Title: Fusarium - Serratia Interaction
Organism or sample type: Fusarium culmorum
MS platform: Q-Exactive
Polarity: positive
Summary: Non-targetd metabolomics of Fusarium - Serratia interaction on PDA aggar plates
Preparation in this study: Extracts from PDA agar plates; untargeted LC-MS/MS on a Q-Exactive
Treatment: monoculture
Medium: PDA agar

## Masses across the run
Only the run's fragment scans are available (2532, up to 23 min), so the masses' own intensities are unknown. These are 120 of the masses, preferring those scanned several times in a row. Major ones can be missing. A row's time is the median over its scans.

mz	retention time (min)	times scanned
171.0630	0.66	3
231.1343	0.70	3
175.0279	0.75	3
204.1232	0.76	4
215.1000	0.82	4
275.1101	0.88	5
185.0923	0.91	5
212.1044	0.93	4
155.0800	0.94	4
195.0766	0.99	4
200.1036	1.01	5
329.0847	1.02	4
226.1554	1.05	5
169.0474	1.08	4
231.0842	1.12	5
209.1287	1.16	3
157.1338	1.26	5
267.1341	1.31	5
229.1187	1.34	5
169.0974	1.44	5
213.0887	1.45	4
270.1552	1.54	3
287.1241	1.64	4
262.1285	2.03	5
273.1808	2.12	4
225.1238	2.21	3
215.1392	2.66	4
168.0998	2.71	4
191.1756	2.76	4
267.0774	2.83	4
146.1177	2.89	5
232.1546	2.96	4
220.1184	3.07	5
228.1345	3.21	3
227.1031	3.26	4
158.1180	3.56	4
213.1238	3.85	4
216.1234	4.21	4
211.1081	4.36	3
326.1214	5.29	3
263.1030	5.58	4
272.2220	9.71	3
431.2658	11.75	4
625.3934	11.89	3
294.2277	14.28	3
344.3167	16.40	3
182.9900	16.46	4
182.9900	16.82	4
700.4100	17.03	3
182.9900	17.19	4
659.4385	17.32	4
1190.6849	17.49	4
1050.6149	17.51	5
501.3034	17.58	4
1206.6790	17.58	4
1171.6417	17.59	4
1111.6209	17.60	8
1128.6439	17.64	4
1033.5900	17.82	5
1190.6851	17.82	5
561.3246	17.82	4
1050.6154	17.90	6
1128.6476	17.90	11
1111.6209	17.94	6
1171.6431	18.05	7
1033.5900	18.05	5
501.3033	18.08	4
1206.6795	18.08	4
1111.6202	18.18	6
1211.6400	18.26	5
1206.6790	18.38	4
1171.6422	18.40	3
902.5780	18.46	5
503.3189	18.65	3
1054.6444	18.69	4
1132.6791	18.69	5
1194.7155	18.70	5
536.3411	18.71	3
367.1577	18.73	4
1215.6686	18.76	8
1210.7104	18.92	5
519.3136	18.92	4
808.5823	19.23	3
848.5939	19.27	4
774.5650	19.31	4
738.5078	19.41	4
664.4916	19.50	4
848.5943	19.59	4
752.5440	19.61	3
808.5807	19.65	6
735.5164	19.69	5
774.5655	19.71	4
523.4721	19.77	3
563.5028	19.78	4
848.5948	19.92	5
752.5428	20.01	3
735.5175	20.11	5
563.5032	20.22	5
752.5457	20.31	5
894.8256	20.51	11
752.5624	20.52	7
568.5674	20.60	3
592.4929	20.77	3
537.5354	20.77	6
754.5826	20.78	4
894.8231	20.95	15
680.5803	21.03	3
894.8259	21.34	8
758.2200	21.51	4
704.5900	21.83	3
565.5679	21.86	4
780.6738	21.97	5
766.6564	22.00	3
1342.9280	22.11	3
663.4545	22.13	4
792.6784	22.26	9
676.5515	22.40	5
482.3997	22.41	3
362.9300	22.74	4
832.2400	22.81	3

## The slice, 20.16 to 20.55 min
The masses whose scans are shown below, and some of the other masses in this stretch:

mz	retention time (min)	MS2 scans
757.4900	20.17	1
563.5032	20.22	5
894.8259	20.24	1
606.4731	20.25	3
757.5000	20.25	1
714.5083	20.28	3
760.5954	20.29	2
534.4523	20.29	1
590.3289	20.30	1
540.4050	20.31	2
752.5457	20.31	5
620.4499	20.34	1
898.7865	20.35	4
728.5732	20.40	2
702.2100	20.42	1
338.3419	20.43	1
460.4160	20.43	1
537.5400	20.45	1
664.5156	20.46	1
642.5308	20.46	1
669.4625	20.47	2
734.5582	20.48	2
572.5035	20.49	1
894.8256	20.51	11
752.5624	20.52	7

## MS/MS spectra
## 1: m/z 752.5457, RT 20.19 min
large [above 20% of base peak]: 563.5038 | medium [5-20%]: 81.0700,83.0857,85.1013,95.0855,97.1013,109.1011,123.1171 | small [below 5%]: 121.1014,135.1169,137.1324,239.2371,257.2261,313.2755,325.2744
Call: Lipid: PG 33:1 (C39H75O10P, [M+NH4]+). Sum composition; the individual chains are not resolved.
Peaks: m/z 563.5038 C36H67O4+; m/z 325.2744 C20H37O3+; m/z 257.2261 C19H29+; m/z 239.2371 C16H31O+; m/z 135.1169 C10H15+; m/z 123.1171 C9H15+; m/z 109.1011 C8H13+; m/z 97.1013 C7H13+; m/z 95.0855 C7H11+; m/z 85.1013 C6H13+; m/z 83.0857 C6H11+; m/z 81.0700 C6H9+

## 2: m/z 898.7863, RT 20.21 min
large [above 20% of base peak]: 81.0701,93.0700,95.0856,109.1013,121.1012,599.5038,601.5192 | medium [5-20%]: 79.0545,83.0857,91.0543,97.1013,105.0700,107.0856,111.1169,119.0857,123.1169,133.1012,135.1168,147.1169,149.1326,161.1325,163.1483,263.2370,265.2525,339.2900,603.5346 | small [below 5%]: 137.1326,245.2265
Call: triacylglycerol; TG 54:5; C57H100O6; [M+NH4]+.
Peaks: m/z 603.5346 C39H71O4+; m/z 601.5192 C39H69O4+; m/z 599.5038 C39H67O4+; m/z 339.2900 C21H39O3+; m/z 265.2525 C18H33O+; m/z 263.2370 C18H31O+; m/z 245.2265 C18H29+; m/z 163.1483 C12H19+; m/z 161.1325 C12H17+; m/z 149.1326 C11H17+; m/z 147.1169 C11H15+; m/z 137.1326 C10H17+; m/z 135.1168 C10H15+; m/z 133.1012 C10H13+; m/z 123.1169 C9H15+; m/z 121.1012 C9H13+; m/z 119.0857 C9H11+; m/z 111.1169 C8H15+; m/z 109.1013 C8H13+; m/z 107.0856 C8H11+; m/z 105.0700 C8H9+; m/z 97.1013 C7H13+; m/z 95.0856 C7H11+; m/z 93.0700 C7H9+; m/z 91.0543 C7H7+; m/z 83.0857 C6H11+; m/z 81.0701 C6H9+; m/z 79.0545 C6H7+

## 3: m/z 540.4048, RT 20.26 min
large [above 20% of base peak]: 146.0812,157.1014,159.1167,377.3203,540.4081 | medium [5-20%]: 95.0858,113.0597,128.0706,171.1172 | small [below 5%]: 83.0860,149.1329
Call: Ion formula probably C34H54NO4+. Confidence 0.87.
Peaks: m/z 540.4081 precursor; m/z 377.3203 C28H41+ (C6H13NO4 lost); m/z 171.1172 C13H15+; m/z 159.1167 C12H15+; m/z 157.1014 C12H13+; m/z 146.0812 C6H12NO3+; m/z 128.0706 C6H10NO2+; m/z 113.0597 C6H9O2+; m/z 95.0858 C7H11+

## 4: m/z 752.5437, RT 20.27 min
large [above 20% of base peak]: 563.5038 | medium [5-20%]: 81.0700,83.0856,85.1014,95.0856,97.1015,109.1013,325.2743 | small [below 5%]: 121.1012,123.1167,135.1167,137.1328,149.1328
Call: Fragments are those of a phosphatidylglycerol (or its isomer BMP). Mass fits PG 33:1, C39H75O10P, as [M+NH4]+.
Peaks: m/z 563.5038 C36H67O4+; m/z 325.2743 C20H37O3+; m/z 149.1328 C11H17+; m/z 121.1012 C9H13+; m/z 109.1013 C8H13+; m/z 97.1015 C7H13+; m/z 95.0856 C7H11+; m/z 85.1014 C6H13+; m/z 83.0856 C6H11+; m/z 81.0700 C6H9+

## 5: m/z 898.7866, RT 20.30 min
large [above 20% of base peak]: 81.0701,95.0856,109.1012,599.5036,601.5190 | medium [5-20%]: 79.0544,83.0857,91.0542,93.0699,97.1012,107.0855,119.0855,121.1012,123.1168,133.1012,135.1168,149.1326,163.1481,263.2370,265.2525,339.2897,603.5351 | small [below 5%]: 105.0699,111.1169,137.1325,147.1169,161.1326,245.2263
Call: Lipid: TG 54:5 (C57H100O6, [M+NH4]+).
Peaks: m/z 603.5351 C39H71O4+; m/z 601.5190 C39H69O4+; m/z 599.5036 C39H67O4+; m/z 339.2897 C21H39O3+; m/z 265.2525 C18H33O+; m/z 263.2370 C18H31O+; m/z 245.2263 C18H29+; m/z 163.1481 C12H19+; m/z 161.1326 C12H17+; m/z 149.1326 C11H17+; m/z 147.1169 C11H15+; m/z 137.1325 C10H17+; m/z 135.1168 C10H15+; m/z 133.1012 C10H13+; m/z 123.1168 C9H15+; m/z 121.1012 C9H13+; m/z 119.0855 C9H11+; m/z 111.1169 C8H15+; m/z 109.1012 C8H13+; m/z 107.0855 C8H11+; m/z 105.0699 C8H9+; m/z 97.1012 C7H13+; m/z 95.0856 C7H11+; m/z 93.0699 C7H9+; m/z 91.0542 C7H7+; m/z 83.0857 C6H11+; m/z 81.0701 C6H9+; m/z 79.0544 C6H7+

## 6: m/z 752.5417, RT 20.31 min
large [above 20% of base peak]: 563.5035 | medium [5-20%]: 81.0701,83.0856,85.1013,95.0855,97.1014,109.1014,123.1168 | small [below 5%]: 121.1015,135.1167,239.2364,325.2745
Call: PG 33:1, C39H75O10P, [M+NH4]+; phosphatidylglycerol (or its isomer BMP) by its class-specific fragments.
Peaks: m/z 563.5035 C36H67O4+; m/z 135.1167 C10H15+; m/z 123.1168 C9H15+; m/z 109.1014 C8H13+; m/z 97.1014 C7H13+; m/z 95.0855 C7H11+; m/z 85.1013 C6H13+; m/z 83.0856 C6H11+; m/z 81.0701 C6H9+

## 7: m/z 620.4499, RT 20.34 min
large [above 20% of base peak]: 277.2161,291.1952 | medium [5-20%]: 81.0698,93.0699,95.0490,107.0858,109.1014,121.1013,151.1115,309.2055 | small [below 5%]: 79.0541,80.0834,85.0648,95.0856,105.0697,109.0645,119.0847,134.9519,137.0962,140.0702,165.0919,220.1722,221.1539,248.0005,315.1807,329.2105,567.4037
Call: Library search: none. Ranked ion formulas (unconfirmed): C34H63NNaO7+, score 0.16. Small ions: 151.1115 C10H15O+, 121.1013 C9H13+, 109.1014 C8H13+, 107.0858 C8H11+, 95.0490 C6H7O+, 93.0699 C7H9+, 81.0698 C6H9+.

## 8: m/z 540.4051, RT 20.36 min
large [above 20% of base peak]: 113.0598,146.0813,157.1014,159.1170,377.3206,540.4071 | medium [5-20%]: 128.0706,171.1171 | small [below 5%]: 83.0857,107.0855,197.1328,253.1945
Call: Ion formula probably C34H54NO4+. Confidence 0.87.
Peaks: m/z 540.4071 precursor; m/z 377.3206 C28H41+ (C6H13NO4 lost); m/z 253.1945 C19H25+; m/z 171.1171 C13H15+; m/z 159.1170 C12H15+; m/z 157.1014 C12H13+; m/z 146.0813 C6H12NO3+; m/z 128.0706 C6H10NO2+; m/z 113.0598 C6H9O2+

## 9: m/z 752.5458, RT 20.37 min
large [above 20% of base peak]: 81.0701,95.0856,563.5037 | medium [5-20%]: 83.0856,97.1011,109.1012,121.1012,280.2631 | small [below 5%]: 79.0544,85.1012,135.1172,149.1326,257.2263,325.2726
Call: Fragments are those of a phosphatidylglycerol (or its isomer BMP). Mass fits PG 33:1, C39H75O10P, as [M+NH4]+.
Peaks: m/z 563.5037 C36H67O4+; m/z 280.2631 C18H34NO+; m/z 257.2263 C19H29+; m/z 135.1172 C10H15+; m/z 121.1012 C9H13+; m/z 109.1012 C8H13+; m/z 97.1011 C7H13+; m/z 95.0856 C7H11+; m/z 85.1012 C6H13+; m/z 83.0856 C6H11+; m/z 81.0701 C6H9+

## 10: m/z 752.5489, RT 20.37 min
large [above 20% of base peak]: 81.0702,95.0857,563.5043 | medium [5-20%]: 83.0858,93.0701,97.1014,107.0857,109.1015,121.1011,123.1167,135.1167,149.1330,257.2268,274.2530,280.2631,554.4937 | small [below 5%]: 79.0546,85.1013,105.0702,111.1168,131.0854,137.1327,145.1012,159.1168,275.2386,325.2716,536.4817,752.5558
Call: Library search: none. Ranked ion formulas (unconfirmed): C46H74NO7+, score 0.17. Small ions: 149.1330 C11H17+, 135.1167 C10H15+, 123.1167 C9H15+, 121.1011 C9H13+, 109.1015 C8H13+, 107.0857 C8H11+, 97.1014 C7H13+, 95.0857 C7H11+, 93.0701 C7H9+, 83.0858 C6H11+, 81.0702 C6H9+.

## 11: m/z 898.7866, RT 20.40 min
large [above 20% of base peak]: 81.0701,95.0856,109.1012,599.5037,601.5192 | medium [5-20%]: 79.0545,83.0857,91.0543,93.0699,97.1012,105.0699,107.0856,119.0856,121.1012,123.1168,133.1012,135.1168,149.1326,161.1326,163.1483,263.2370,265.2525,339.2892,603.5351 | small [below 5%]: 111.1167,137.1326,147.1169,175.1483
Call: triacylglycerol; TG 54:5; C57H100O6; [M+NH4]+.
Peaks: m/z 603.5351 C39H71O4+; m/z 601.5192 C39H69O4+; m/z 599.5037 C39H67O4+; m/z 339.2892 C21H39O3+; m/z 265.2525 C18H33O+; m/z 263.2370 C18H31O+; m/z 175.1483 C13H19+; m/z 163.1483 C12H19+; m/z 161.1326 C12H17+; m/z 149.1326 C11H17+; m/z 147.1169 C11H15+; m/z 137.1326 C10H17+; m/z 135.1168 C10H15+; m/z 133.1012 C10H13+; m/z 123.1168 C9H15+; m/z 121.1012 C9H13+; m/z 119.0856 C9H11+; m/z 111.1167 C8H15+; m/z 109.1012 C8H13+; m/z 107.0856 C8H11+; m/z 105.0699 C8H9+; m/z 97.1012 C7H13+; m/z 95.0856 C7H11+; m/z 93.0699 C7H9+; m/z 91.0543 C7H7+; m/z 83.0857 C6H11+; m/z 81.0701 C6H9+; m/z 79.0545 C6H7+

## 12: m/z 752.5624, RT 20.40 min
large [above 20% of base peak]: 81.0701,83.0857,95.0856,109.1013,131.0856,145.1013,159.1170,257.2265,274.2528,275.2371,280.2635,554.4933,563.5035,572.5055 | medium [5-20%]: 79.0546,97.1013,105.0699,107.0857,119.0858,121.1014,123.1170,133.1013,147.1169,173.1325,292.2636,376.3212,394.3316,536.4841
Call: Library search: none. Ranked ion formulas (unconfirmed): C50H74NO4+, score 0.51; C43H79NO7P+, score 0.09. Under C50H74NO4+: assigned ions: 572.5055 C37H66NO3+, 563.5035 C36H67O4+, 554.4933 C37H64NO2+, 536.4841 C37H62NO+, 394.3316 C24H44NO3+, 376.3212 C24H42NO2+, 292.2636 C19H34NO+, 280.2635 C18H34NO+, 275.2371 C19H31O+, 274.2528 C19H32N+, 257.2265 C19H29+, 173.1325 C13H17+, 159.1170 C12H15+, 147.1169 C11H15+, 145.1013 C11H13+, 133.1013 C10H13+, 131.0856 C10H11+, 123.1170 C9H15+, 121.1014 C9H13+, 119.0858 C9H11+, 109.1013 C8H13+, 107.0857 C8H11+, 105.0699 C8H9+, 97.1013 C7H13+, 95.0856 C7H11+, 83.0857 C6H11+, 81.0701 C6H9+, 79.0546 C6H7+.

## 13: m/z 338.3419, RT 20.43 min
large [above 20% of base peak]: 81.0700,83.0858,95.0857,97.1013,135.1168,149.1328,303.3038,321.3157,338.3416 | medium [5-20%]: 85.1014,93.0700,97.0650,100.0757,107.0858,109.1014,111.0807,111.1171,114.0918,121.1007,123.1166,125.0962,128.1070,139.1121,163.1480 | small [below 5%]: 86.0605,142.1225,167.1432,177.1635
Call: Likely formula C22H43NO ([M+H]+, ion C22H44NO+). Confidence 0.94.
Peaks: m/z 338.3416 precursor; m/z 321.3157 C22H41O+ (NH3 lost); m/z 303.3038 C22H39+ (H2O + NH3 lost); m/z 177.1635 C13H21+; m/z 167.1432 C11H19O+ (C11H25N lost); m/z 163.1480 C12H19+; m/z 149.1328 C11H17+; m/z 142.1225 C8H16NO+ (C14H28 lost); m/z 139.1121 C9H15O+ (C13H29N lost); m/z 135.1168 C10H15+; m/z 128.1070 C7H14NO+; m/z 125.0962 C8H13O+; m/z 123.1166 C9H15+; m/z 121.1007 C9H13+; m/z 114.0918 C6H12NO+; m/z 111.1171 C8H15+; m/z 111.0807 C7H11O+; m/z 109.1014 C8H13+; m/z 107.0858 C8H11+; m/z 100.0757 C5H10NO+; m/z 97.1013 C7H13+; m/z 97.0650 C6H9O+; m/z 95.0857 C7H11+; m/z 93.0700 C7H9+; m/z 86.0605 C4H8NO+; m/z 85.1014 C6H13+; m/z 83.0858 C6H11+; m/z 81.0700 C6H9+

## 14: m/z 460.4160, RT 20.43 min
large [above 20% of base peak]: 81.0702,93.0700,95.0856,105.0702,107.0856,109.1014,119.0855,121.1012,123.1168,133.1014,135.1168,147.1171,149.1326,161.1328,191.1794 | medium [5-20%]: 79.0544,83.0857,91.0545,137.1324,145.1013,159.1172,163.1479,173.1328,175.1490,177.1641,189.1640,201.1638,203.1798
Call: Likely formula C30H50O2 ([M+NH4]+, ion C30H54NO2+). Confidence 0.95. Class: Prenol lipids.
Peaks: m/z 203.1798 C15H23+; m/z 201.1638 C15H21+; m/z 191.1794 C14H23+; m/z 189.1640 C14H21+; m/z 177.1641 C13H21+; m/z 175.1490 C13H19+; m/z 173.1328 C13H17+; m/z 163.1479 C12H19+; m/z 161.1328 C12H17+; m/z 159.1172 C12H15+; m/z 149.1326 C11H17+; m/z 147.1171 C11H15+; m/z 145.1013 C11H13+; m/z 137.1324 C10H17+; m/z 135.1168 C10H15+; m/z 133.1014 C10H13+; m/z 123.1168 C9H15+; m/z 121.1012 C9H13+; m/z 119.0855 C9H11+; m/z 109.1014 C8H13+; m/z 107.0856 C8H11+; m/z 105.0702 C8H9+; m/z 95.0856 C7H11+; m/z 93.0700 C7H9+; m/z 91.0545 C7H7+; m/z 83.0857 C6H11+; m/z 81.0702 C6H9+; m/z 79.0544 C6H7+
Possible structures for C30H50O2 [M+NH4]+ (probability): diepoxysqualene, CC(=CCCC=C(C)CCC=C(C)CCC1OC1(C)C)CCC=C(C)CCC1OC1(C)C: 0.20; CC(=CCCC=C(C)CCC1OC1(C)C)CCC=C(C)CCC=C(C)CCC1OC1(C)C: 0.03; not listed: 0.77

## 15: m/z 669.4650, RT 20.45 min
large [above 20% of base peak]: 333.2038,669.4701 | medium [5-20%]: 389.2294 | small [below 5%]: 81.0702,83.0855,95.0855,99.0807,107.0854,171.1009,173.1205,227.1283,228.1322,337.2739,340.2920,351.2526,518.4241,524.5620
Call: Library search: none. Formula: undetermined. Small ions: 107.0854 C8H11+, 99.0807 C6H11O+, 95.0855 C7H11+, 83.0855 C6H11+, 81.0702 C6H9+.

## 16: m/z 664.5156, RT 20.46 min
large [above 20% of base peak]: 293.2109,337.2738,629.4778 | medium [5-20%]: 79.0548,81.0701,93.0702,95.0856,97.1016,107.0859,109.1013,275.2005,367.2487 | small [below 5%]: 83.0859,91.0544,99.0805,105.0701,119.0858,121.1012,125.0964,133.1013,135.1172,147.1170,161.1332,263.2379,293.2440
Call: Ion formula probably C39H70NO7+.
Peaks: m/z 629.4778 C39H65O6+ (H2O + NH3 lost); m/z 367.2487 C21H35O5+; m/z 337.2738 C21H37O3+; m/z 293.2109 C18H29O3+; m/z 275.2005 C18H27O2+; m/z 133.1013 C10H13+; m/z 109.1013 C8H13+; m/z 107.0859 C8H11+; m/z 97.1016 C7H13+; m/z 95.0856 C7H11+; m/z 93.0702 C7H9+; m/z 83.0859 C6H11+; m/z 81.0701 C6H9+; m/z 79.0548 C6H7+

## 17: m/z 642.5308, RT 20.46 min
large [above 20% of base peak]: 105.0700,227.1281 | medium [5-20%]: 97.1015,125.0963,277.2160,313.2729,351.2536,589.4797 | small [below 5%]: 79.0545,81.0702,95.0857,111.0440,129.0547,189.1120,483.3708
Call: Likely formula C37H68O7 ([M+NH4]+, ion C37H72NO7+). A better scan would help confirm this. Confidence 0.76.
Peaks: m/z 351.2536 C21H35O4+; m/z 313.2729 C19H37O3+; m/z 277.2160 C18H29O2+; m/z 227.1281 C12H19O4+; m/z 125.0963 C8H13O+; m/z 105.0700 C8H9+; m/z 97.1015 C7H13+

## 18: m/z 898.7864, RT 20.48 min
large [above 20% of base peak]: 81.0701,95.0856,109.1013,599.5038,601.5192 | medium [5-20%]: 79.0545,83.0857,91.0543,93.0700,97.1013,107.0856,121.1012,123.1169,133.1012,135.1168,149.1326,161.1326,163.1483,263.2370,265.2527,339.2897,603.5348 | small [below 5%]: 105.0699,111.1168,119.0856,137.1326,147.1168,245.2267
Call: Lipid: TG 54:5 (C57H100O6, [M+NH4]+).
Peaks: m/z 603.5348 C39H71O4+; m/z 601.5192 C39H69O4+; m/z 599.5038 C39H67O4+; m/z 339.2897 C21H39O3+; m/z 265.2527 C18H33O+; m/z 263.2370 C18H31O+; m/z 245.2267 C18H29+; m/z 163.1483 C12H19+; m/z 161.1326 C12H17+; m/z 149.1326 C11H17+; m/z 147.1168 C11H15+; m/z 137.1326 C10H17+; m/z 135.1168 C10H15+; m/z 133.1012 C10H13+; m/z 123.1169 C9H15+; m/z 121.1012 C9H13+; m/z 119.0856 C9H11+; m/z 111.1168 C8H15+; m/z 109.1013 C8H13+; m/z 107.0856 C8H11+; m/z 105.0699 C8H9+; m/z 97.1013 C7H13+; m/z 95.0856 C7H11+; m/z 93.0700 C7H9+; m/z 91.0543 C7H7+; m/z 83.0857 C6H11+; m/z 81.0701 C6H9+; m/z 79.0545 C6H7+

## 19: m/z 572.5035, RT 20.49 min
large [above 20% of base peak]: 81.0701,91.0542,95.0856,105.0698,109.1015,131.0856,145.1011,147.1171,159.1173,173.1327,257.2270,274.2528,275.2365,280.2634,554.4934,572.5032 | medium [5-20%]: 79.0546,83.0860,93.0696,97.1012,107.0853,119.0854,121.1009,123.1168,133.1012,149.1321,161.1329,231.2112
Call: Ion formula probably C37H66NO3+. Confidence 0.78.
Peaks: m/z 572.5032 precursor; m/z 554.4934 C37H64NO2+ (H2O lost); m/z 280.2634 C18H34NO+; m/z 275.2365 C19H31O+; m/z 274.2528 C19H32N+; m/z 257.2270 C19H29+; m/z 231.2112 C17H27+; m/z 173.1327 C13H17+; m/z 161.1329 C12H17+; m/z 159.1173 C12H15+; m/z 149.1321 C11H17+; m/z 147.1171 C11H15+; m/z 145.1011 C11H13+; m/z 133.1012 C10H13+; m/z 131.0856 C10H11+; m/z 123.1168 C9H15+; m/z 121.1009 C9H13+; m/z 119.0854 C9H11+; m/z 109.1015 C8H13+; m/z 107.0853 C8H11+; m/z 105.0698 C8H9+; m/z 97.1012 C7H13+; m/z 95.0856 C7H11+; m/z 93.0696 C7H9+; m/z 91.0542 C7H7+; m/z 83.0860 C6H11+; m/z 81.0701 C6H9+; m/z 79.0546 C6H7+

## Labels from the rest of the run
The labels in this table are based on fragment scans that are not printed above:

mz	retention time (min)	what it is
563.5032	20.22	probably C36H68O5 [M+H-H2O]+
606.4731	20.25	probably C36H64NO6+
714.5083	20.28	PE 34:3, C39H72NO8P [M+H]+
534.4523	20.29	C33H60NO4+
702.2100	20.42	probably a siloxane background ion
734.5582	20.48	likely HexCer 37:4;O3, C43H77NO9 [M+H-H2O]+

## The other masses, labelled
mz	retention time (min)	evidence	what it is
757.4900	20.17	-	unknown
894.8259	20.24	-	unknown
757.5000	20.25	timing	probably [M+Na]+ of the molecule that gives 752.5457 (PG 33:1 or its isomer BMP)
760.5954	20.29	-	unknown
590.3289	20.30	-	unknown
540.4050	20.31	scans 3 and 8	tentatively C34H54NO4+
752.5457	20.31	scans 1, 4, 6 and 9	PG 33:1 or its isomer BMP, C39H75O10P [M+NH4]+
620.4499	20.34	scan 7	unknown
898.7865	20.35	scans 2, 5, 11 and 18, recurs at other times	TG 54:5, C57H100O6 [M+NH4]+ (perhaps background, or a peak's tail)
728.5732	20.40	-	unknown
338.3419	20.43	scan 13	probably C22H43NO [M+H]+
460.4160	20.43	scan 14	probably C30H50O2 [M+NH4]+
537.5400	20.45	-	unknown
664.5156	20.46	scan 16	tentatively C39H70NO7+
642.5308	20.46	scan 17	probably C37H68O7 [M+NH4]+
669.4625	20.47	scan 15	unknown
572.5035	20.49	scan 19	tentatively C37H66NO3+
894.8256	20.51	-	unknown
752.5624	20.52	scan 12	unknown

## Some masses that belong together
- At 20.31 min, 2 masses probably come from one molecule, PG 33:1 or its isomer BMP (C39H75O10P): 752.5457 [M+NH4]+ and 757.5000 [M+Na]+.